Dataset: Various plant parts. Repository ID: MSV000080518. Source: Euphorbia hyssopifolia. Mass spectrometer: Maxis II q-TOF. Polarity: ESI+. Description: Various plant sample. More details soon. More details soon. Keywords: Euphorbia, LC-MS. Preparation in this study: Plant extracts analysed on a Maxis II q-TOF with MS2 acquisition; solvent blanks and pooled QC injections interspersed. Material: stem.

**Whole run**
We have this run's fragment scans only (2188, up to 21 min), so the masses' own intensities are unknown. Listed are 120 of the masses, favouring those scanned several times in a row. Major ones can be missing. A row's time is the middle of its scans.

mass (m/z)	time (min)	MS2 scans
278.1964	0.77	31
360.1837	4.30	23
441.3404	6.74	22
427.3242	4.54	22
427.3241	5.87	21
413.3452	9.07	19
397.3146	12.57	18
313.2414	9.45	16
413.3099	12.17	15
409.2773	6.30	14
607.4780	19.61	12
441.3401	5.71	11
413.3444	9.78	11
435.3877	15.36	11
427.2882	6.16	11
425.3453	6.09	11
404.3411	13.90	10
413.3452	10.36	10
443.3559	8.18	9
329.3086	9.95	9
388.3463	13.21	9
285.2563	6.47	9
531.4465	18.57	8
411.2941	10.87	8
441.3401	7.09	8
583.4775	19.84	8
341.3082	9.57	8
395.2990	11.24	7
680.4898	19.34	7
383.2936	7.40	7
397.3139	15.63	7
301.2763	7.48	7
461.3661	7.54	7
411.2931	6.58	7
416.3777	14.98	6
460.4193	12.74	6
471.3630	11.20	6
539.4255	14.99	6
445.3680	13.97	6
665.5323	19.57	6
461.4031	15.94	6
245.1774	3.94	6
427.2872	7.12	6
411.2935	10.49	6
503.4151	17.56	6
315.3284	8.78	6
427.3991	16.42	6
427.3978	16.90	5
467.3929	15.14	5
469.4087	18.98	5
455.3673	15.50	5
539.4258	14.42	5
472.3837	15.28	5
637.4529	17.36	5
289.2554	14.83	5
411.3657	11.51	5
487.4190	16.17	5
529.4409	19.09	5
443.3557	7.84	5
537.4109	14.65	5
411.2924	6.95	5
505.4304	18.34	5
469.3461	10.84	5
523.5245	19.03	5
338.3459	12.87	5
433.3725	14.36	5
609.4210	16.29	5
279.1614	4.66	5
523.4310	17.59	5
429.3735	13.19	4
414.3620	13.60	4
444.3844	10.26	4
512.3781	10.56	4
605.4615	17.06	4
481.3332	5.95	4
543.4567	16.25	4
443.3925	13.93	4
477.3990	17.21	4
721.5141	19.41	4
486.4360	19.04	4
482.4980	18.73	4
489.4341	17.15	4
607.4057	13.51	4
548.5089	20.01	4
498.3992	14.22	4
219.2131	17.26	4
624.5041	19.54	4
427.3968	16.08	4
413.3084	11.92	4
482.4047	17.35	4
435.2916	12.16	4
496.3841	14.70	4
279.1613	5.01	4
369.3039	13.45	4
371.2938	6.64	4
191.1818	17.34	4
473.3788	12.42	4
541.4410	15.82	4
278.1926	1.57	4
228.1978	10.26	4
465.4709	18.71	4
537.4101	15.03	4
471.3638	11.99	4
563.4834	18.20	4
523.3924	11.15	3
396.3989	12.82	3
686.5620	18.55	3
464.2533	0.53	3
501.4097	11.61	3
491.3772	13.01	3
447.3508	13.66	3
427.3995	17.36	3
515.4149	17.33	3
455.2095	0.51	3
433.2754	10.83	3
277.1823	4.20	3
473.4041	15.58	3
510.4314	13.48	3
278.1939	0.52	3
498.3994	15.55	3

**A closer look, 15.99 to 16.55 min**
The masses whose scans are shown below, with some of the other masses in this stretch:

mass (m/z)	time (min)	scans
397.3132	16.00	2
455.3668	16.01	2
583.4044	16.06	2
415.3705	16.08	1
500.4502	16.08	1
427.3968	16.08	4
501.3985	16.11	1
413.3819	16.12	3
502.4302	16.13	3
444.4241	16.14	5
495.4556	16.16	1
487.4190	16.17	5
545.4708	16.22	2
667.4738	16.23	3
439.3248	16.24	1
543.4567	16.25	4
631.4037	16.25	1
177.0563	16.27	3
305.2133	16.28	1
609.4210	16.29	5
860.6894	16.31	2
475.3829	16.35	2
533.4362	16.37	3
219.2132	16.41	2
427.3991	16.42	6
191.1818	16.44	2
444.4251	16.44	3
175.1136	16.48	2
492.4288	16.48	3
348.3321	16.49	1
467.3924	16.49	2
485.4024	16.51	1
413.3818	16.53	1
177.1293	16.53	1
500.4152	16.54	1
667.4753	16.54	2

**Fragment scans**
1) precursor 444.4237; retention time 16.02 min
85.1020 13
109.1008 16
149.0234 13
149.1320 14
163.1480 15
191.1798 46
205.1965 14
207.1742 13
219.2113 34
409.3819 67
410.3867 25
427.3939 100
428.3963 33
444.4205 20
The ion is C30H54NO+. A better scan would help confirm this.
Candidates for C30H50O [M+NH4]+, with the chance of each:
- 20% beta-amyrin, CC1(C)CCC2(C)CCC3(C)C(=CCC4C5(C)CCC(O)C(C)(C)C5CCC43C)C2C1
- 4% CC(C)C1=C2CCC3(C)C(CCC4C5(C)CCC(O)C(C)(C)C5CCC43C)C2(C)CC1
- 76% none of these
Peak assignments:
- 444.4205 = C30H54NO+ (precursor)
- 427.3939 = C30H51O+
- 409.3819 = C30H49+
- 219.2113 = C16H27+
- 207.1742 = C14H23O+
- 205.1965 = C15H25+
- 191.1798 = C14H23+
- 163.1480 = C12H19+
- 109.1008 = C8H13+
- 85.1020 = C6H13+

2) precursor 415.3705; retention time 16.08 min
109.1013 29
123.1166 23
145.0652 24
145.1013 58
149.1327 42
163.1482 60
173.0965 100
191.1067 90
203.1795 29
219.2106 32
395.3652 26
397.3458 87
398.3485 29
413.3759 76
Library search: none. Formula: undetermined. Mass differences fit HF to 395.3652.

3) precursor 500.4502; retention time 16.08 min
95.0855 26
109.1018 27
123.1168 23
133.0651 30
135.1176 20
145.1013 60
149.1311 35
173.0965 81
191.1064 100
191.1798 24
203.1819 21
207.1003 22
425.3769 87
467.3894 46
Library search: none. Tentative formulas, best first: C33H58NO2+ 0.40. Small ions: 135.1176 C10H15+, 109.1018 C8H13+.

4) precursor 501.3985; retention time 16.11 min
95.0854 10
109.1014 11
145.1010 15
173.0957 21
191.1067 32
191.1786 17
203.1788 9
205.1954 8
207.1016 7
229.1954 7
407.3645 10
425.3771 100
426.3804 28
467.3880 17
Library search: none. Tentative formulas, best first: C32H53O4+ 0.11.

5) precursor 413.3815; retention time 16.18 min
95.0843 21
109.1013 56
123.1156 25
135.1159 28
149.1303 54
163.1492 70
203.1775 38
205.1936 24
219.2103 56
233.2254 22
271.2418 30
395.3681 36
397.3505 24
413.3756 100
Likely formula C29H48O ([M+H]+, ion C29H49O+).
Peak assignments:
- 413.3756 = C29H49O+ (precursor)
- 397.3505 = C28H45O+
- 395.3681 = C29H47+
- 271.2418 = C20H31+
- 233.2254 = C17H29+
- 219.2103 = C16H27+
- 205.1936 = C15H25+
- 203.1775 = C15H23+
- 163.1492 = C12H19+
- 135.1159 = C10H15+
- 109.1013 = C8H13+
- 95.0843 = C7H11+

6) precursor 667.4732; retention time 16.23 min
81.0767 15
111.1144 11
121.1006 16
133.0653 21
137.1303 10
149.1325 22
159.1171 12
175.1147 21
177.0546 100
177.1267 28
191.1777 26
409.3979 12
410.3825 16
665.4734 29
Ion formula probably C40H63N2O6+. This ion alone may not settle the call.
Peak assignments:
- 410.3825 = C29H48N+
- 177.1267 = C12H17O+
- 177.0546 = C10H9O3+
- 159.1171 = C12H15+
- 133.0653 = C9H9O+

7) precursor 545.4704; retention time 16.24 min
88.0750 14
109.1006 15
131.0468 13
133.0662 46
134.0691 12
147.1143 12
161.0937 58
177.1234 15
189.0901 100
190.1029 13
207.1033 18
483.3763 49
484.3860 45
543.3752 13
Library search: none. Tentative formulas, best first: C34H61N2O3+ 0.13. Small ions: 88.0750 C4H10NO+.

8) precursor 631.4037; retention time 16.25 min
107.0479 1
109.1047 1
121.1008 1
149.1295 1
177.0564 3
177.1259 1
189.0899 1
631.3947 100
Ion formula probably C38H56NaO6+. This ion alone may not settle the call.
Peak assignments:
- 631.3947 = C38H56NaO6+ (precursor)
- 177.0564 = C10H9O3+

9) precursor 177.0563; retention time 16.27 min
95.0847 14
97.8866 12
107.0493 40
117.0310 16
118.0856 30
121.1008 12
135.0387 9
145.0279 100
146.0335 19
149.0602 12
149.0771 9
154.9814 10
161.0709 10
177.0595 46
Likely formula C10H8O3 ([M+H]+, ion C10H9O3+).
Peak assignments:
- 149.0602 = C9H9O2+
- 145.0279 = C9H5O2+
- 107.0493 = C7H7O+

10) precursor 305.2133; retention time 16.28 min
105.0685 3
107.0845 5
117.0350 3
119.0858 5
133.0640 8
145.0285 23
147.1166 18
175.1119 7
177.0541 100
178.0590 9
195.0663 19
Ion formula probably C19H29O3+.
Peak assignments:
- 177.0541 = C10H9O3+
- 175.1119 = C12H15O+
- 145.0285 = C9H5O2+
- 133.0640 = C9H9O+
- 119.0858 = C9H11+
- 107.0845 = C8H11+

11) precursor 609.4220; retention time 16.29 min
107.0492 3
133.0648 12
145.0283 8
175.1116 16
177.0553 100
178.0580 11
Ion formula probably C38H57O6+.
Peak assignments:
- 177.0553 = C10H9O3+
- 175.1116 = C12H15O+
- 145.0283 = C9H5O2+
- 133.0648 = C9H9O+

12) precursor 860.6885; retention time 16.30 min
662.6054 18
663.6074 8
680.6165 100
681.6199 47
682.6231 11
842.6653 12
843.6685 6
Tentatively the lipid HexCer 42:1;O5 (C48H93NO11, [M+H]+).
Peak assignments:
- 842.6653 = C48H92NO10+
- 680.6165 = C42H82NO5+
- 662.6054 = C42H80NO4+

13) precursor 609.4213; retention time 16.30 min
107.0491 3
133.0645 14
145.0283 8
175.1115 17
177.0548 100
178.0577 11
Ion formula probably C38H57O6+.
Peak assignments:
- 177.0548 = C10H9O3+
- 175.1115 = C12H15O+
- 145.0283 = C9H5O2+
- 133.0645 = C9H9O+

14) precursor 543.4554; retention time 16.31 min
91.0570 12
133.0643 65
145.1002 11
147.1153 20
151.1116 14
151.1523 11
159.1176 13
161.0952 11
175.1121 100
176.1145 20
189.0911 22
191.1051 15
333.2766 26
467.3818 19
Ion formula probably C34H59N2O3+. A better scan would help confirm this.
Peak assignments:
- 333.2766 = C22H37O2+
- 191.1051 = C12H15O2+
- 189.0911 = C12H13O2+
- 175.1121 = C12H15O+
- 161.0952 = C11H13O+
- 159.1176 = C12H15+
- 151.1116 = C10H15O+
- 145.1002 = C11H13+
- 133.0643 = C9H9O+

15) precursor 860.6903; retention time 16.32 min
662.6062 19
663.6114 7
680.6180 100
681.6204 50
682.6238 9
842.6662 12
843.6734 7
Tentatively the lipid HexCer 42:1;O5 (C48H93NO11, [M+H]+).
Peak assignments:
- 842.6662 = C48H92NO10+
- 680.6180 = C42H82NO5+
- 662.6062 = C42H80NO4+

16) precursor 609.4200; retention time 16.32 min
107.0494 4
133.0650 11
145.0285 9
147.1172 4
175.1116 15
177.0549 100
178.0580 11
Ion formula probably C38H57O6+.
Peak assignments:
- 177.0549 = C10H9O3+
- 175.1116 = C12H15O+
- 145.0285 = C9H5O2+
- 133.0650 = C9H9O+
- 107.0494 = C7H7O+

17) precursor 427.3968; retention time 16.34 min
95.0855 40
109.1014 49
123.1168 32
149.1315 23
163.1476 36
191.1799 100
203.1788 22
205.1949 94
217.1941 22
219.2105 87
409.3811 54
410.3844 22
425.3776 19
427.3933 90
Likely formula C30H50O ([M+H]+, ion C30H51O+). A better scan would help confirm this.
Peak assignments:
- 427.3933 = C30H51O+ (precursor)
- 409.3811 = C30H49+
- 219.2105 = C16H27+
- 217.1941 = C16H25+
- 205.1949 = C15H25+
- 203.1788 = C15H23+
- 191.1799 = C14H23+
- 163.1476 = C12H19+
- 109.1014 = C8H13+
- 95.0855 = C7H11+

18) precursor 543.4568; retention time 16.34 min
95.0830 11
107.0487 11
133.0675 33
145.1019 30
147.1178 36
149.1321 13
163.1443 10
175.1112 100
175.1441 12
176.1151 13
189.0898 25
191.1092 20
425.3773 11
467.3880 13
Ion formula probably C34H59N2O3+. A better scan would help confirm this.
Peak assignments:
- 467.3880 = C32H51O2+
- 189.0898 = C12H13O2+
- 175.1441 = C8H19N2O2+
- 175.1112 = C12H15O+
- 163.1443 = C7H19N2O2+
- 145.1019 = C11H13+
- 107.0487 = C7H7O+

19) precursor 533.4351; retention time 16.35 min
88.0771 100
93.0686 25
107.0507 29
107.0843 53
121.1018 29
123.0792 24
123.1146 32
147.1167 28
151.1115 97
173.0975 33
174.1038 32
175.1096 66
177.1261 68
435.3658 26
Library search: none. Tentative formulas, best first: C32H57N2O4+ 0.08. Small ions: 88.0771 C4H10NO+.

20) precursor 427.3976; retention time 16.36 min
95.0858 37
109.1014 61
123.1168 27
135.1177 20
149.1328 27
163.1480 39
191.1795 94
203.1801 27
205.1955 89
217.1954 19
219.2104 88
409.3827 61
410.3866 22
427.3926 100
Ion formula probably C30H51O+. A better scan would help confirm this.
Peak assignments:
- 427.3926 = C30H51O+ (precursor)
- 409.3827 = C30H49+
- 219.2104 = C16H27+
- 217.1954 = C16H25+
- 205.1955 = C15H25+
- 203.1801 = C15H23+
- 191.1795 = C14H23+
- 163.1480 = C12H19+
- 135.1177 = C10H15+
- 109.1014 = C8H13+
- 95.0858 = C7H11+

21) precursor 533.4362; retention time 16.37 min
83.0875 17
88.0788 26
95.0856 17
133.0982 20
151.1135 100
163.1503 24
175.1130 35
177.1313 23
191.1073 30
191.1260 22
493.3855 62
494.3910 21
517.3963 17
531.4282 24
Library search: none. Formula: undetermined. Small ions: 151.1135 C10H15O+.

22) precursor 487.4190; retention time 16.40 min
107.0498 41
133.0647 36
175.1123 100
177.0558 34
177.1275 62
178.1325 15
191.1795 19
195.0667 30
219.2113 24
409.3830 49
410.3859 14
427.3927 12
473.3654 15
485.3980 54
Ion formula probably C32H55O3+. A better scan would help confirm this.
Peak assignments:
- 427.3927 = C30H51O+
- 409.3830 = C30H49+
- 219.2113 = C16H27+
- 191.1795 = C14H23+
- 177.1275 = C12H17O+
- 177.0558 = C10H9O3+
- 175.1123 = C12H15O+
- 133.0647 = C9H9O+
- 107.0498 = C7H7O+

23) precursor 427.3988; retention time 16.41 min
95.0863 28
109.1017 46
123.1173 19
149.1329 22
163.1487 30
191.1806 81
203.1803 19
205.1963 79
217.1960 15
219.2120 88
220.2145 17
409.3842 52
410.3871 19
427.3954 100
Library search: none. Formula: undetermined. Small ions: 109.1017 C8H13+, 95.0863 C7H11+.

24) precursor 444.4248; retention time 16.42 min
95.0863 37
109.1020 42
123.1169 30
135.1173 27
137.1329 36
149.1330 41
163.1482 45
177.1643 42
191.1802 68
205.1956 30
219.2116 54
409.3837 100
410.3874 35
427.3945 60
Likely formula C30H50O ([M+NH4]+, ion C30H54NO+). Likely class: Prenol lipids. A better scan would help confirm this.
Peak assignments:
- 427.3945 = C30H51O+
- 409.3837 = C30H49+
- 219.2116 = C16H27+
- 205.1956 = C15H25+
- 191.1802 = C14H23+
- 177.1643 = C13H21+
- 163.1482 = C12H19+
- 137.1329 = C10H17+
- 135.1173 = C10H15+
- 109.1020 = C8H13+
- 95.0863 = C7H11+

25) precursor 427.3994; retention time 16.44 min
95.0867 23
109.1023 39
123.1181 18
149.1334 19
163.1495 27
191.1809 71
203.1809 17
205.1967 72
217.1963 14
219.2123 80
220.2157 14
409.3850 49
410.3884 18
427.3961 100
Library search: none. Tentative formulas, best first: C29H51N2+ 0.24. Small ions: 163.1495 C12H19+, 109.1023 C8H13+, 95.0867 C7H11+.

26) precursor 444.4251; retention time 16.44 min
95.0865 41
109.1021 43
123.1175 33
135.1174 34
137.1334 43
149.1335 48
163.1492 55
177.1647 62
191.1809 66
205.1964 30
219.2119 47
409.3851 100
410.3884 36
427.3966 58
Likely formula C30H50O ([M+NH4]+, ion C30H54NO+). Likely class: Prenol lipids.
Peak assignments:
- 427.3966 = C30H51O+
- 409.3851 = C30H49+
- 219.2119 = C16H27+
- 205.1964 = C15H25+
- 191.1809 = C14H23+
- 177.1647 = C13H21+
- 163.1492 = C12H19+
- 137.1334 = C10H17+
- 135.1174 = C10H15+
- 109.1021 = C8H13+
- 95.0865 = C7H11+

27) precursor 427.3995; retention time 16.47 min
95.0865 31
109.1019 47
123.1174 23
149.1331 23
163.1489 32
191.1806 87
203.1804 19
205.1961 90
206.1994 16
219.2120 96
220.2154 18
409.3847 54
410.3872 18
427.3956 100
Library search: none. Formula: undetermined. Small ions: 163.1489 C12H19+, 109.1019 C8H13+, 95.0865 C7H11+.

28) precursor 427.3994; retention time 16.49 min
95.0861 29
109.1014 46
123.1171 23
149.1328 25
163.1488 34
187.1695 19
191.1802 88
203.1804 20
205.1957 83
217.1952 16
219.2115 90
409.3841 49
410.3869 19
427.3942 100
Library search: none. Formula: undetermined. Small ions: 163.1488 C12H19+, 95.0861 C7H11+.

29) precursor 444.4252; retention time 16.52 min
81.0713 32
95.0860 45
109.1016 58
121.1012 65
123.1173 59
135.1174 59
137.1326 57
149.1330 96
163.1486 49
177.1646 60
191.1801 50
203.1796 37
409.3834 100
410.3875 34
Likely formula C30H50O ([M+NH4]+, ion C30H54NO+). Likely class: Prenol lipids.
Peak assignments:
- 409.3834 = C30H49+
- 203.1796 = C15H23+
- 191.1801 = C14H23+
- 177.1646 = C13H21+
- 163.1486 = C12H19+
- 137.1326 = C10H17+
- 135.1174 = C10H15+
- 109.1016 = C8H13+
- 95.0860 = C7H11+
- 81.0713 = C6H9+

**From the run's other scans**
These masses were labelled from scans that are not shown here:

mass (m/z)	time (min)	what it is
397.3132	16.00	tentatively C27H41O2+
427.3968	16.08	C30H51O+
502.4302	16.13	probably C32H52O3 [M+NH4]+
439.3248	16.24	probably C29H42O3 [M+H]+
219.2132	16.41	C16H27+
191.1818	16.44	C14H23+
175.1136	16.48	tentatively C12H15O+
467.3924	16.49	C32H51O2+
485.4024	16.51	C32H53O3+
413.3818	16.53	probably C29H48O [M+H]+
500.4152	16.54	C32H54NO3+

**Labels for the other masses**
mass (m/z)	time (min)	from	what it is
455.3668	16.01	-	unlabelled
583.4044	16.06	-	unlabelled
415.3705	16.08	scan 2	unlabelled
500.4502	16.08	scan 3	unlabelled
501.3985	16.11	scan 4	unlabelled
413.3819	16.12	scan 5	probably C29H48O [M+H]+
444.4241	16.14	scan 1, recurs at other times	probably C30H54NO+ (perhaps background, or a peak's tail)
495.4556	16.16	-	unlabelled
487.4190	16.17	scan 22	tentatively C32H55O3+
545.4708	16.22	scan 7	unlabelled
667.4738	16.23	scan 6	tentatively C40H63N2O6+
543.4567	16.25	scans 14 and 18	tentatively C34H59N2O3+
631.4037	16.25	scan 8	tentatively C38H56NaO6+
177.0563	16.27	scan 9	probably C10H8O3 [M+H]+
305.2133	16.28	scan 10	tentatively C19H29O3+
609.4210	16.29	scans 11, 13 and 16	tentatively C38H57O6+
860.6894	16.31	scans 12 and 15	tentatively HexCer 42:1;O5, C48H93NO11 [M+H]+
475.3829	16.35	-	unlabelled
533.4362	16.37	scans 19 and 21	unlabelled
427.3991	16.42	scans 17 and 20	probably C30H50O [M+H]+
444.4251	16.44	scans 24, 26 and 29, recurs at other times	probably C30H50O [M+NH4]+ (perhaps background, or a peak's tail)
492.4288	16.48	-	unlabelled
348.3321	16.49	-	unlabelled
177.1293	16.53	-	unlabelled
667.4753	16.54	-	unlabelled